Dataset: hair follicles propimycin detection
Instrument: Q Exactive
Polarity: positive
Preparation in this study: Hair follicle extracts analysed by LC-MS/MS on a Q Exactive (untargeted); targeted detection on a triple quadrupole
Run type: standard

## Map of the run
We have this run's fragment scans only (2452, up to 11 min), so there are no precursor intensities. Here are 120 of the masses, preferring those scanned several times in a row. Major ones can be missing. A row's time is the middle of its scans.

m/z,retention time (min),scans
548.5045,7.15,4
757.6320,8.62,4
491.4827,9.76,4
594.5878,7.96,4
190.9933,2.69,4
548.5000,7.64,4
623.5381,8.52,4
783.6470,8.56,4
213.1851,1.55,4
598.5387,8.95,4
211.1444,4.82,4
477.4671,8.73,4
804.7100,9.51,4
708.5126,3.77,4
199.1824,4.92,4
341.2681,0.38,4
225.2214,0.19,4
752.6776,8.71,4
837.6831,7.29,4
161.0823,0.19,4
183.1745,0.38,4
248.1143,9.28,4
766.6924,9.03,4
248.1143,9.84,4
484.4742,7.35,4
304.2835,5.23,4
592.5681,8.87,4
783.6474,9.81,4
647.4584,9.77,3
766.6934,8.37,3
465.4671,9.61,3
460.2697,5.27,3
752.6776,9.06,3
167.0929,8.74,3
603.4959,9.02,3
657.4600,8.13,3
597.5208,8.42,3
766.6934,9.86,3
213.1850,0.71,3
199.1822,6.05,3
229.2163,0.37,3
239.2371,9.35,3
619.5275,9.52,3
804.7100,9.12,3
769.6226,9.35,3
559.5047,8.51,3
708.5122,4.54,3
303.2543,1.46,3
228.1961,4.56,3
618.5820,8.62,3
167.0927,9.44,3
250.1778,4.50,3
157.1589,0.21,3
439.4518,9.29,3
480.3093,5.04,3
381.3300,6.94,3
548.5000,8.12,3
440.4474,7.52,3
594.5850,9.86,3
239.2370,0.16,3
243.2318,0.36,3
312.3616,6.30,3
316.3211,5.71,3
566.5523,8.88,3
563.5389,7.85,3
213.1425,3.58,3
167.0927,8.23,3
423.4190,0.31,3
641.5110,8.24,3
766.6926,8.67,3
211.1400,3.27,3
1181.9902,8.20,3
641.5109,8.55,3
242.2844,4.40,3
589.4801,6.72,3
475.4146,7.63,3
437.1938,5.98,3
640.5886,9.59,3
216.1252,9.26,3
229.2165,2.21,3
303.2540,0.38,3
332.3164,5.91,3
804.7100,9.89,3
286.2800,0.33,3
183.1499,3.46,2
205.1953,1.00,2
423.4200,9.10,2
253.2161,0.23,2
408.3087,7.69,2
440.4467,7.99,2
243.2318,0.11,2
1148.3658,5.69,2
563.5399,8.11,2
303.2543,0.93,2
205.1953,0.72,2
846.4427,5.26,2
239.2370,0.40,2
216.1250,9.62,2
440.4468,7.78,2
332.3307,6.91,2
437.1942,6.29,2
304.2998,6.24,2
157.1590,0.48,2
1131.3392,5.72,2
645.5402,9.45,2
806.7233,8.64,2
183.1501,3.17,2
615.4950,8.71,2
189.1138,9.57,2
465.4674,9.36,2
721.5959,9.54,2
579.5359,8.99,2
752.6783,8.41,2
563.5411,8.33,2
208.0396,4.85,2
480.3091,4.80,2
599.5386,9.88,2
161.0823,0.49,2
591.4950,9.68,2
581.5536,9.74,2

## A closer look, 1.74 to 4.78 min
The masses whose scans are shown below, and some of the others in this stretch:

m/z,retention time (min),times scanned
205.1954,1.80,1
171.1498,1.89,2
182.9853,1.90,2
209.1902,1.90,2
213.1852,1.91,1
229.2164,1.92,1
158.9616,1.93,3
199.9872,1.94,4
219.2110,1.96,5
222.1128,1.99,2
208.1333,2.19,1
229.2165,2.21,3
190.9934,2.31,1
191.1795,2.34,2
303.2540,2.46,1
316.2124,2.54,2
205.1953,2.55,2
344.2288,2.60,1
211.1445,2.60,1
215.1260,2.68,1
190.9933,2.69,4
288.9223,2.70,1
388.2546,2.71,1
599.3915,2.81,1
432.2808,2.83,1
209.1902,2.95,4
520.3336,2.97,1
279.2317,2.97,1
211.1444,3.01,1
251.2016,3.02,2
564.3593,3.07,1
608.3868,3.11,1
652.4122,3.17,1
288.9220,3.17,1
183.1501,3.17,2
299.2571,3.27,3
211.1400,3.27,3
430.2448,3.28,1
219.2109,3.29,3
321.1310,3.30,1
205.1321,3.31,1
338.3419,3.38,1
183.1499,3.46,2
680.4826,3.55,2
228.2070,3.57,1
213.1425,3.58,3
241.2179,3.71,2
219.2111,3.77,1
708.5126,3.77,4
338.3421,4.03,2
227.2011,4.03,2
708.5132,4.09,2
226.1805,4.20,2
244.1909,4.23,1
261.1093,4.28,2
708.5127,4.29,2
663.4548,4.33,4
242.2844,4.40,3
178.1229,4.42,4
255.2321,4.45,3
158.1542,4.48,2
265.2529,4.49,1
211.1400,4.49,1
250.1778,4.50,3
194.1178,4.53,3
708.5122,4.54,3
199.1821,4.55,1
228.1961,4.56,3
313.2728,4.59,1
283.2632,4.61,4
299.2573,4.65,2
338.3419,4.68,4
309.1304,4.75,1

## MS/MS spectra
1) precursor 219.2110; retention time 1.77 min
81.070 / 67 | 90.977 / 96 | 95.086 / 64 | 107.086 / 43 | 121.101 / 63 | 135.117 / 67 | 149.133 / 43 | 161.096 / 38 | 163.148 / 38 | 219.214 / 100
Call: Neutral losses: C4H8 to 163.148. Small ions: 163.148 C12H19+, 107.086 C8H11+, 95.086 C7H11+, 81.070 C6H9+.

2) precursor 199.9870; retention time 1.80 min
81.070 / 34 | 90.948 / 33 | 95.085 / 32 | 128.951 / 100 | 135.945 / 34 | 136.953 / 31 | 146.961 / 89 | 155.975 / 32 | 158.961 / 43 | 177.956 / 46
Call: Likely inorganic or metal-containing ion. This scan alone may not settle the call. Confidence 0.66.

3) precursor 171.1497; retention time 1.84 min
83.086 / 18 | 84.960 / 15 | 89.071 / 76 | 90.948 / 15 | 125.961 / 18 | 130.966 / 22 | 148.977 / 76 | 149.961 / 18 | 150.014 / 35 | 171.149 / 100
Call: Tentative composition C9H19N2O+. Some main peaks are unassigned, so the spectrum may be mixed.

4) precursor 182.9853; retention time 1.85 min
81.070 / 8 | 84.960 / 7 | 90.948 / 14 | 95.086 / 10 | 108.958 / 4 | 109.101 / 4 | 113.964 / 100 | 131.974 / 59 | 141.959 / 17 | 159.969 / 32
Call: Likely inorganic or metal-containing ion. Confidence 0.80.

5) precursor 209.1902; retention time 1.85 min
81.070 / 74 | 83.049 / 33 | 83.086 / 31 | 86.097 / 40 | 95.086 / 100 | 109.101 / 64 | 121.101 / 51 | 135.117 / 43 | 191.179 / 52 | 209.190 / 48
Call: Neutral losses: H2O to 191.179. Small ions: 109.101 C8H13+, 95.086 C7H11+, 83.086 C6H11+, 83.049 C5H7O+, 81.070 C6H9+.

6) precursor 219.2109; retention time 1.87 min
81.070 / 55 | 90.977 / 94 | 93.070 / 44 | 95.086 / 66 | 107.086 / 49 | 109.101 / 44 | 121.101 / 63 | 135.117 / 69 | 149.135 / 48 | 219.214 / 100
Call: Small ions: 109.101 C8H13+, 107.086 C8H11+, 95.086 C7H11+, 93.070 C7H9+, 81.070 C6H9+.

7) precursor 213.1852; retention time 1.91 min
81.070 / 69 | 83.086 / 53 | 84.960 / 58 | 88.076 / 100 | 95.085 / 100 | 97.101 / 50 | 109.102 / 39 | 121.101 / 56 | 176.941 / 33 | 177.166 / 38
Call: Likely formula C13H24O2 ([M+H]+, ion C13H25O2+).

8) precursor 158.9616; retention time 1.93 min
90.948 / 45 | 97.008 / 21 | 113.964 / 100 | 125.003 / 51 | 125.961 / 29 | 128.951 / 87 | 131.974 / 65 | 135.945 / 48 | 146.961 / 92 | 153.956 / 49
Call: Likely salt cluster ion. Confidence 0.80.

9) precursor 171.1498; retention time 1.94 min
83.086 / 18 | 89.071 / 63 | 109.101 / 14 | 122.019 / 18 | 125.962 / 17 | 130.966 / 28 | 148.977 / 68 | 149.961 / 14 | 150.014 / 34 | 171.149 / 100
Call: Tentative composition C9H19N2O+. Some main peaks are unassigned, so the spectrum may be mixed.

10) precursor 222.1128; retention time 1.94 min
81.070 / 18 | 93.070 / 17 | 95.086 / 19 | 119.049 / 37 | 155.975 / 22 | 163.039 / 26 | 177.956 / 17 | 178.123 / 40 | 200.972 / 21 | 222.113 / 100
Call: Tentative composition C12H16NO3+. Confidence 0.77.
Peaks:
  m/z 81.070 C6H9+
  m/z 93.070 C7H9+
  m/z 95.086 C7H11+
  m/z 119.049 C8H7O+
  m/z 163.039 C9H7O3+ (loss of C3H9N)
  m/z 178.123 C11H16NO+ (loss of CO2)
  m/z 222.113 precursor

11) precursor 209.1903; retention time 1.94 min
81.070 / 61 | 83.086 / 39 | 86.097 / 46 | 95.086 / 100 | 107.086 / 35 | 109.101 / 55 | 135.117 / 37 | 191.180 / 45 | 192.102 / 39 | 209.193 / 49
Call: Neutral losses: H2O to 191.180. Small ions: 109.101 C8H13+, 107.086 C8H11+, 95.086 C7H11+, 83.086 C6H11+, 81.070 C6H9+.

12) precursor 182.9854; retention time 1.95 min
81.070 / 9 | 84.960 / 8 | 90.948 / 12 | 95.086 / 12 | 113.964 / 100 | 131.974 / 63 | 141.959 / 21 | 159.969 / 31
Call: Likely inorganic or metal-containing ion. This scan alone may not settle the call. Confidence 0.78.

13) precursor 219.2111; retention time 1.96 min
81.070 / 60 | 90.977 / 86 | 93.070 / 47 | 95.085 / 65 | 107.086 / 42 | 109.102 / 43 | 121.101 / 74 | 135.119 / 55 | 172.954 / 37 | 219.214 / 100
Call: Small ions: 109.102 C8H13+, 107.086 C8H11+, 95.085 C7H11+, 93.070 C7H9+, 81.070 C6H9+.

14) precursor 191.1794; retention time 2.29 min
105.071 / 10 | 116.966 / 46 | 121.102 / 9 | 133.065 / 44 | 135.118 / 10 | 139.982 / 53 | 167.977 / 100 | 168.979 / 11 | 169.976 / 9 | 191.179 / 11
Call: Composition C14H23+; not identified further. Another ion of the same compound would help confirm this. Some main peaks are unassigned, so the spectrum may be mixed.

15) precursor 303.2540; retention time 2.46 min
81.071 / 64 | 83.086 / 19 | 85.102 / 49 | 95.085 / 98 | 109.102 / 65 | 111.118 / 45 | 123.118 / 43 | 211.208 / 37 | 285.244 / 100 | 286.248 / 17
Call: Neutral losses: H2O to 285.244. Small ions: 95.085 C7H11+.

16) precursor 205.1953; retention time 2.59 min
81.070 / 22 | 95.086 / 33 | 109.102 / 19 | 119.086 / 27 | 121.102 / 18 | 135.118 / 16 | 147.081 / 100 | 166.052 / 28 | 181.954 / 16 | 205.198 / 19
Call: Composition C15H25+; not identified further. Some main peaks are unassigned, so the spectrum may be mixed.

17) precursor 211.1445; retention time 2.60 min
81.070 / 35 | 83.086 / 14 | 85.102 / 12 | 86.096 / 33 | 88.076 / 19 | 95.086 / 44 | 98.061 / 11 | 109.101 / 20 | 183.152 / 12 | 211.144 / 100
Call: Tentative composition C11H19N2O2+. Another ion of the same compound would help confirm this. Confidence 0.80.
Peaks:
  m/z 81.070 C6H9+
  m/z 83.086 C6H11+
  m/z 85.102 C6H13+
  m/z 86.096 C5H12N+
  m/z 88.076 C4H10NO+
  m/z 95.086 C7H11+
  m/z 98.061 C5H8NO+
  m/z 109.101 C8H13+
  m/z 211.144 precursor

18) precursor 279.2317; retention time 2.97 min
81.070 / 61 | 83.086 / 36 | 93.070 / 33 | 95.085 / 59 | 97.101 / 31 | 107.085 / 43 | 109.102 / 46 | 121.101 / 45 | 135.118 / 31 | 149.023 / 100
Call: Composition C18H31O2+; not identified further.

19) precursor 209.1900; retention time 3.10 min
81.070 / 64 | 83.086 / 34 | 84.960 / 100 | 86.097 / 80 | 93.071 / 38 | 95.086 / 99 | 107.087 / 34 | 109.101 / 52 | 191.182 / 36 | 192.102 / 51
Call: Small ions: 109.101 C8H13+, 95.086 C7H11+, 81.070 C6H9+.

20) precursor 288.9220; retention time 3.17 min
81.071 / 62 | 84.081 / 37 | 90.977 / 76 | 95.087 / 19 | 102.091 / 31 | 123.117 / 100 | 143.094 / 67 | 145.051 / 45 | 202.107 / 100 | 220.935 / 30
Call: Likely inorganic or metal-containing ion. This scan alone may not settle the call. Confidence 0.77.

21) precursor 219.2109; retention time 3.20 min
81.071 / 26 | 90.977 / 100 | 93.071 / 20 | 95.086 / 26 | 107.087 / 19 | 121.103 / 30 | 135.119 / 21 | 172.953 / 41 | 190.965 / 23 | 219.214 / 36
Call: Composition C16H27+; not identified further. Another ion of the same compound would help confirm this.

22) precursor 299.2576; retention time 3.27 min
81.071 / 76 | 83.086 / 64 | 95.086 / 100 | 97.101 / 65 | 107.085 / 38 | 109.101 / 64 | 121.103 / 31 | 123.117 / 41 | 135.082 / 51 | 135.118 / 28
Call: Small ions: 109.101 C8H13+, 97.101 C7H13+, 95.086 C7H11+.

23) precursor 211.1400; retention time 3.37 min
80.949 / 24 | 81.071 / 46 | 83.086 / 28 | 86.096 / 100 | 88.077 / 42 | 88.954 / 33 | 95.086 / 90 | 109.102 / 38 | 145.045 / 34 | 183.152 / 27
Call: Small ions: 86.096 C5H12N+. Commonly read as 86.096 (leucine or isoleucine immonium), though other structures fit.

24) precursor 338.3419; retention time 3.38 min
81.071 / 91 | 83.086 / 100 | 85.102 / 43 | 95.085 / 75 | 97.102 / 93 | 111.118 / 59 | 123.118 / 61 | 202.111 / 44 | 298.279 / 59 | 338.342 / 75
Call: Small ions: 95.085 C7H11+, 83.086 C6H11+.

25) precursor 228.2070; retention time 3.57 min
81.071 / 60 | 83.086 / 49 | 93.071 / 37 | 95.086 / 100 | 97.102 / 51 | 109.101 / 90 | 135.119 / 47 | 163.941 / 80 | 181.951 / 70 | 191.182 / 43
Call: Tentative composition C12H26N3O+. This spectrum alone may not be enough to confirm it. Confidence 0.71.
Peaks:
  m/z 81.071 C6H9+
  m/z 83.086 C6H11+
  m/z 93.071 C7H9+
  m/z 95.086 C7H11+
  m/z 97.102 C7H13+
  m/z 109.101 C8H13+

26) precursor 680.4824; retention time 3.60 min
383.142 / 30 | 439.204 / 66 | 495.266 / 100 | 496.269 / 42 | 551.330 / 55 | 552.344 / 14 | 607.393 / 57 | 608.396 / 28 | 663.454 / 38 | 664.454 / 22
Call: Likely Tris(2,4-di-tert-butylphenyl)phosphate, CC(C)(C)c1ccc(OP(=O)(Oc2ccc(C(C)(C)C)cc2C(C)(C)C)Oc2ccc(C(C)(C)C)cc2C(C)(C)C)c(C(C)(C)C)c1 (C42H63O4P, [M+NH4]+). Confidence 0.84. Likely class: Organic phosphoric acids and derivatives.
Possible structures for C42H63O4P [M+NH4]+ (probability):
  Tris(2,4-di-tert-butylphenyl)phosphate, CC(C)(C)c1ccc(OP(=O)(Oc2ccc(C(C)(C)C)cc2C(C)(C)C)Oc2ccc(C(C)(C)C)cc2C(C)(C)C)c(C(C)(C)C)c1 (84%)
  not listed (16%)
Peaks:
  m/z 383.142 C22H24O4P+
  m/z 439.204 C26H32O4P+
  m/z 495.266 C30H40O4P+
  m/z 551.330 C34H48O4P+
  m/z 607.393 C38H56O4P+ (loss of C4H11N)
  m/z 663.454 C42H64O4P+ (loss of NH3)

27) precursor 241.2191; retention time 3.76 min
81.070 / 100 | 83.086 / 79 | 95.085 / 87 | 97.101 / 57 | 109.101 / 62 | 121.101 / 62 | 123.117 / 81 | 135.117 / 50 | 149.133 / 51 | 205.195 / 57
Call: No annotation.

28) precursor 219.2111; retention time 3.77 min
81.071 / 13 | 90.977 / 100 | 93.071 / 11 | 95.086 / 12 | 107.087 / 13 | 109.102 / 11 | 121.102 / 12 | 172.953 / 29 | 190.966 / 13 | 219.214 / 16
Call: Composition C16H27+; not identified further. Another ion of the same compound would help confirm this.

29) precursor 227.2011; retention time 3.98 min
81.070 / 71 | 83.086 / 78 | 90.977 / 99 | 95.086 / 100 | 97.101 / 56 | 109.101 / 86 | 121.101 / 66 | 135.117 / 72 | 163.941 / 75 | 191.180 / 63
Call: Neutral losses: 2 H2O to 191.180. Small ions: 109.101 C8H13+, 97.101 C7H13+, 95.086 C7H11+, 83.086 C6H11+, 81.070 C6H9+.

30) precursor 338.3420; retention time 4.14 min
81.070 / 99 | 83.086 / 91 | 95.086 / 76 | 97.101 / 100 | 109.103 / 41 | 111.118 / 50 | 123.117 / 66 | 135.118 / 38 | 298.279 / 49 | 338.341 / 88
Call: Ranked ion formulas (unconfirmed): C22H44NO+, score 0.58. If right, neutral C22H43NO, [M+H]+. If C22H44NO+: fragment formulas: 97.101 C7H13+, 95.086 C7H11+, 83.086 C6H11+, 81.070 C6H9+.

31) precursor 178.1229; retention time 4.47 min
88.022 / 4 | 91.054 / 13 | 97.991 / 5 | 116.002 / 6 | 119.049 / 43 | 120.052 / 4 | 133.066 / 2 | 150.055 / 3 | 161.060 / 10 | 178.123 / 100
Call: Composition C11H16NO+; not identified further. Confidence 1.00.
Peaks:
  m/z 91.054 C7H7+ (loss of C4H9NO)
  m/z 119.049 C8H7O+ (loss of C3H9N)
  m/z 178.123 precursor

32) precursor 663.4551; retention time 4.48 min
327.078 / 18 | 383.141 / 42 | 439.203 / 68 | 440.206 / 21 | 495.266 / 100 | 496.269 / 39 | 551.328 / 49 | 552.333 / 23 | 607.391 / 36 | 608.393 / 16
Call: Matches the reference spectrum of Tris(2,4-di-tert-butylphenyl)phosphate. Formula C42H63O4P, ion [M+H]+, structure CC(C)(C)c1ccc(OP(=O)(Oc2ccc(C(C)(C)C)cc2C(C)(C)C)Oc2ccc(C(C)(C)C)cc2C(C)(C)C)c(C(C)(C)C)c1. Compound class: Organic acids and derivatives / Organic phosphoric acids and derivatives.
Peaks:
  m/z 327.078 C18H16O4P+
  m/z 383.141 C22H24O4P+
  m/z 439.203 C26H32O4P+
  m/z 495.266 C30H40O4P+
  m/z 551.328 C34H48O4P+
  m/z 607.391 C38H56O4P+ (loss of C4H8)

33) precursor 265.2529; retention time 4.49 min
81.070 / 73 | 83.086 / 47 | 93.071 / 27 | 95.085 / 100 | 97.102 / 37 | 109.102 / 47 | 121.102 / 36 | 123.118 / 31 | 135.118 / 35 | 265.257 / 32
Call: Composition C18H33O+; not identified further. Another ion of the same compound would help confirm this. Confidence 0.98.
Peaks:
  m/z 81.070 C6H9+
  m/z 83.086 C6H11+
  m/z 93.071 C7H9+
  m/z 95.085 C7H11+
  m/z 97.102 C7H13+
  m/z 109.102 C8H13+

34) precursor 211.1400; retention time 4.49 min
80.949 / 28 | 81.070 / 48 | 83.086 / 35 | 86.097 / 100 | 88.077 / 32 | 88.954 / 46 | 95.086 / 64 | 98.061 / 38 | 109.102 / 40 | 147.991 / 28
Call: Small ions: 86.097 C5H12N+. Commonly read as 86.097 (leucine or isoleucine immonium), though other structures fit.

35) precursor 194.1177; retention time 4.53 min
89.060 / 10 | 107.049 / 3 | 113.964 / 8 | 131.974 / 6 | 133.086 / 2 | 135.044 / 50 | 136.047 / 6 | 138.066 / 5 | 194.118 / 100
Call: Composition C11H16NO2+; not identified further. Confidence 0.99.
Peaks:
  m/z 107.049 C7H7O+ (loss of C4H9NO)
  m/z 135.044 C8H7O2+ (loss of C3H9N)
  m/z 194.118 precursor

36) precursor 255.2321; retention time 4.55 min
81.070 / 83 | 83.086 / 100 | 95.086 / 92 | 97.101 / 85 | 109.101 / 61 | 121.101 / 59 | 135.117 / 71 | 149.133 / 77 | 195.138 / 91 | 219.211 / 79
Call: Composition C16H31O2+; not identified further. Confidence 1.00. Likely class: Fatty Acyls.
Peaks:
  m/z 81.070 C6H9+
  m/z 83.086 C6H11+
  m/z 95.086 C7H11+
  m/z 97.101 C7H13+
  m/z 109.101 C8H13+
  m/z 219.211 C16H27+ (loss of 2 H2O)

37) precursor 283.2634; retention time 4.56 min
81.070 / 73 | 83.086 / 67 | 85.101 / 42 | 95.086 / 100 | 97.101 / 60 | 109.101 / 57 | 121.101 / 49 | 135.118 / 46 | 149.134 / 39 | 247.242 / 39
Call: Composition C18H35O2+; not identified further. Confidence 1.00.
Peaks:
  m/z 81.070 C6H9+
  m/z 83.086 C6H11+
  m/z 85.101 C6H13+
  m/z 95.086 C7H11+
  m/z 97.101 C7H13+
  m/z 109.101 C8H13+
  m/z 247.242 C18H31+ (loss of 2 H2O)

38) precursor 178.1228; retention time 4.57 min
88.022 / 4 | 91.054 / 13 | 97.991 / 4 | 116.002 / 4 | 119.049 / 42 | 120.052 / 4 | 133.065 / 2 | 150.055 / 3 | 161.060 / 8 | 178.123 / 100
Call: Composition C11H16NO+; not identified further. Confidence 1.00.
Peaks:
  m/z 91.054 C7H7+ (loss of C4H9NO)
  m/z 119.049 C8H7O+ (loss of C3H9N)
  m/z 133.065 C9H9O+ (loss of C2H7N)
  m/z 178.123 precursor

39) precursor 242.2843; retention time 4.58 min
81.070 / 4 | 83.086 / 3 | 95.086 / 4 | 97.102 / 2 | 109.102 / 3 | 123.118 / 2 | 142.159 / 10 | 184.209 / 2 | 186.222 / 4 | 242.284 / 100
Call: Composition C16H36N+; not identified further. Confidence 1.00. Likely class: Organonitrogen compounds.
Peaks:
  m/z 83.086 C6H11+
  m/z 97.102 C7H13+
  m/z 142.159 C9H20N+
  m/z 186.222 C12H28N+ (loss of C4H8)
  m/z 242.284 precursor

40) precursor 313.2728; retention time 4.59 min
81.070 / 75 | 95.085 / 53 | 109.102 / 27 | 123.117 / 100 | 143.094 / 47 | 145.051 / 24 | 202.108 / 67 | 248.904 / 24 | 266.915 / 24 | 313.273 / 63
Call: Small ions: 95.085 C7H11+, 81.070 C6H9+.

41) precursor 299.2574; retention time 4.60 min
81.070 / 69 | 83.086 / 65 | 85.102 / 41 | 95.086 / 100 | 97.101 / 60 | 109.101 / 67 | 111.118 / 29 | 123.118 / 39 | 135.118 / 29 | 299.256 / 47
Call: Tentative composition C18H35O3+. Confidence 0.78.
Peaks:
  m/z 81.070 C6H9+
  m/z 83.086 C6H11+
  m/z 85.102 C6H13+
  m/z 95.086 C7H11+
  m/z 97.101 C7H13+
  m/z 109.101 C8H13+
  m/z 299.256 precursor

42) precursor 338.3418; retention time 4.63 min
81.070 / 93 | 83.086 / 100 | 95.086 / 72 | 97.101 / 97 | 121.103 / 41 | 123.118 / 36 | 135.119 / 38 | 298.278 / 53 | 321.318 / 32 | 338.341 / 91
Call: Composition C22H44NO+; not identified further. This scan alone may not settle the call. Confidence 0.97.
Peaks:
  m/z 81.070 C6H9+
  m/z 83.086 C6H11+
  m/z 95.086 C7H11+
  m/z 97.101 C7H13+
  m/z 338.341 precursor

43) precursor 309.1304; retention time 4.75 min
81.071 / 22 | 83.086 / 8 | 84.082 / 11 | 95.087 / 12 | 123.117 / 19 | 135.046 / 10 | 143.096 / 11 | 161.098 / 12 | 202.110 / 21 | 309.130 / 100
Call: Tentative composition C11H21N2O8+. This spectrum alone may not be enough to confirm it.

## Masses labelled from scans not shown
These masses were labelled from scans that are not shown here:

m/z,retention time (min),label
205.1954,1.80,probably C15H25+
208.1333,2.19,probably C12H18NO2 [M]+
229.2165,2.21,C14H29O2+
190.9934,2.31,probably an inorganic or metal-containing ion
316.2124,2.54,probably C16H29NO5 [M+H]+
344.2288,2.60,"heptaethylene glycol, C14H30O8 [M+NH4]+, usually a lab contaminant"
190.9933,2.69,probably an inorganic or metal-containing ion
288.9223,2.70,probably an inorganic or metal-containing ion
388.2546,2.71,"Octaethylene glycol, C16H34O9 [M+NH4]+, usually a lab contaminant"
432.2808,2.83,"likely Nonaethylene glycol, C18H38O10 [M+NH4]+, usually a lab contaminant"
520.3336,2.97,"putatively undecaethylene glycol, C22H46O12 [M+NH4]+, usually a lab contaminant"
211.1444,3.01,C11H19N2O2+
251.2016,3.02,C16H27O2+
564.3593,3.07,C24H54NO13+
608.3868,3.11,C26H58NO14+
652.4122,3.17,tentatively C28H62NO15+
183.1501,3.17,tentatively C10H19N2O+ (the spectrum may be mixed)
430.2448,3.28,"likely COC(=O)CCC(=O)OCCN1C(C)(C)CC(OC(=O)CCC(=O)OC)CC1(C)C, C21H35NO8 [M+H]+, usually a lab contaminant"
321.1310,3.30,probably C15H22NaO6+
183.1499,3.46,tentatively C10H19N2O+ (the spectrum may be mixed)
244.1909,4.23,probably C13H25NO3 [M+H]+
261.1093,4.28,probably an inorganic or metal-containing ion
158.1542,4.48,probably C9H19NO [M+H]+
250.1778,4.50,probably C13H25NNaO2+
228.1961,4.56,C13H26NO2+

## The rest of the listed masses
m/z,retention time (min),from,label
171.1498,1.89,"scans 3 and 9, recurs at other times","tentatively C9H19N2O+ (the spectrum may be mixed) (perhaps background, or a peak's tail)"
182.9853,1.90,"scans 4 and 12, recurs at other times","probably an inorganic or metal-containing ion (perhaps background, or a peak's tail)"
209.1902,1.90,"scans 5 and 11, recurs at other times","unassigned (perhaps background, or a peak's tail)"
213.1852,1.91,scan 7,probably C13H24O2 [M+H]+
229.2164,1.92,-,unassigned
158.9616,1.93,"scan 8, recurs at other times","probably a salt cluster ion (perhaps background, or a peak's tail)"
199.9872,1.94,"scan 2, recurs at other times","probably an inorganic or metal-containing ion (perhaps background, or a peak's tail)"
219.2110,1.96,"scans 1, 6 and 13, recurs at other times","unassigned (perhaps background, or a peak's tail)"
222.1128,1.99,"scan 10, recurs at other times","tentatively C12H16NO3+ (perhaps background, or a peak's tail)"
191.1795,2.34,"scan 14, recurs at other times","probably C14H23+ (the spectrum may be mixed) (perhaps background, or a peak's tail)"
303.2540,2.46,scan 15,unassigned
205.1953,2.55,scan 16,probably C15H25+ (the spectrum may be mixed)
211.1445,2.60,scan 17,tentatively C11H19N2O2+
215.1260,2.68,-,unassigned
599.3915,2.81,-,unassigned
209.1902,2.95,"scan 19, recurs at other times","unassigned (perhaps background, or a peak's tail)"
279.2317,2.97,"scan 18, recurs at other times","probably C18H31O2+ (perhaps background, or a peak's tail)"
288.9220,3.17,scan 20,probably an inorganic or metal-containing ion
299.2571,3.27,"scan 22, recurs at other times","unassigned (perhaps background, or a peak's tail)"
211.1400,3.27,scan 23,unassigned
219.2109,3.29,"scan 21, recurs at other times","probably C16H27+ (perhaps background, or a peak's tail)"
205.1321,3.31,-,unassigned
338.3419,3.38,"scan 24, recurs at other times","unassigned (perhaps background, or a peak's tail)"
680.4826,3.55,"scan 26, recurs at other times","likely Tris(2,4-di-tert-butylphenyl)phosphate, C42H63O4P [M+NH4]+, usually a lab contaminant (perhaps background, or a peak's tail)"
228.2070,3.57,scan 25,tentatively C12H26N3O+
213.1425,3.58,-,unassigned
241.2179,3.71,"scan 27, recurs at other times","unassigned (perhaps background, or a peak's tail)"
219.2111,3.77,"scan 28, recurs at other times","probably C16H27+ (perhaps background, or a peak's tail)"
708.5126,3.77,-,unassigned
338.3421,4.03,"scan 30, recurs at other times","unassigned (perhaps background, or a peak's tail)"
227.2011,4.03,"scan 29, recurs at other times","unassigned (perhaps background, or a peak's tail)"
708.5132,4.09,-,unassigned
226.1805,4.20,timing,probably [M+H-H2O]+ of the molecule that gives 244.1909 (C13H25NO3)
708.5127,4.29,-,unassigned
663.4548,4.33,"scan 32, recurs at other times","putatively Tris(2,4-di-tert-butylphenyl)phosphate, C42H63O4P [M+H]+, usually a lab contaminant (perhaps background, or a peak's tail)"
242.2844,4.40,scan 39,C16H36N+
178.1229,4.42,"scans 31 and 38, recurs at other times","C11H16NO+ (perhaps background, or a peak's tail)"
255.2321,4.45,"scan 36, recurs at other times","C16H31O2+ (perhaps background, or a peak's tail)"
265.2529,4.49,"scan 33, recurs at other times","probably C18H33O+ (perhaps background, or a peak's tail)"
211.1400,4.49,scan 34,unassigned
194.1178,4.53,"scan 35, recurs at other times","C11H16NO2+ (perhaps background, or a peak's tail)"
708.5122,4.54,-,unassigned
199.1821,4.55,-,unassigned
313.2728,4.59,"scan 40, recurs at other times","unassigned (perhaps background, or a peak's tail)"
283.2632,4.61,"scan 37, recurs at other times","C18H35O2+ (perhaps background, or a peak's tail)"
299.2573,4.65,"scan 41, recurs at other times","tentatively C18H35O3+ (perhaps background, or a peak's tail)"
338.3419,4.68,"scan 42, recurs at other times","probably C22H44NO+ (perhaps background, or a peak's tail)"
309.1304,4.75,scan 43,tentatively C11H21N2O8+

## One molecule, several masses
- At 4.23 min, 2 masses probably come from one molecule, C13H25NO3: 244.1909 [M+H]+ and 226.1805 [M+H-H2O]+.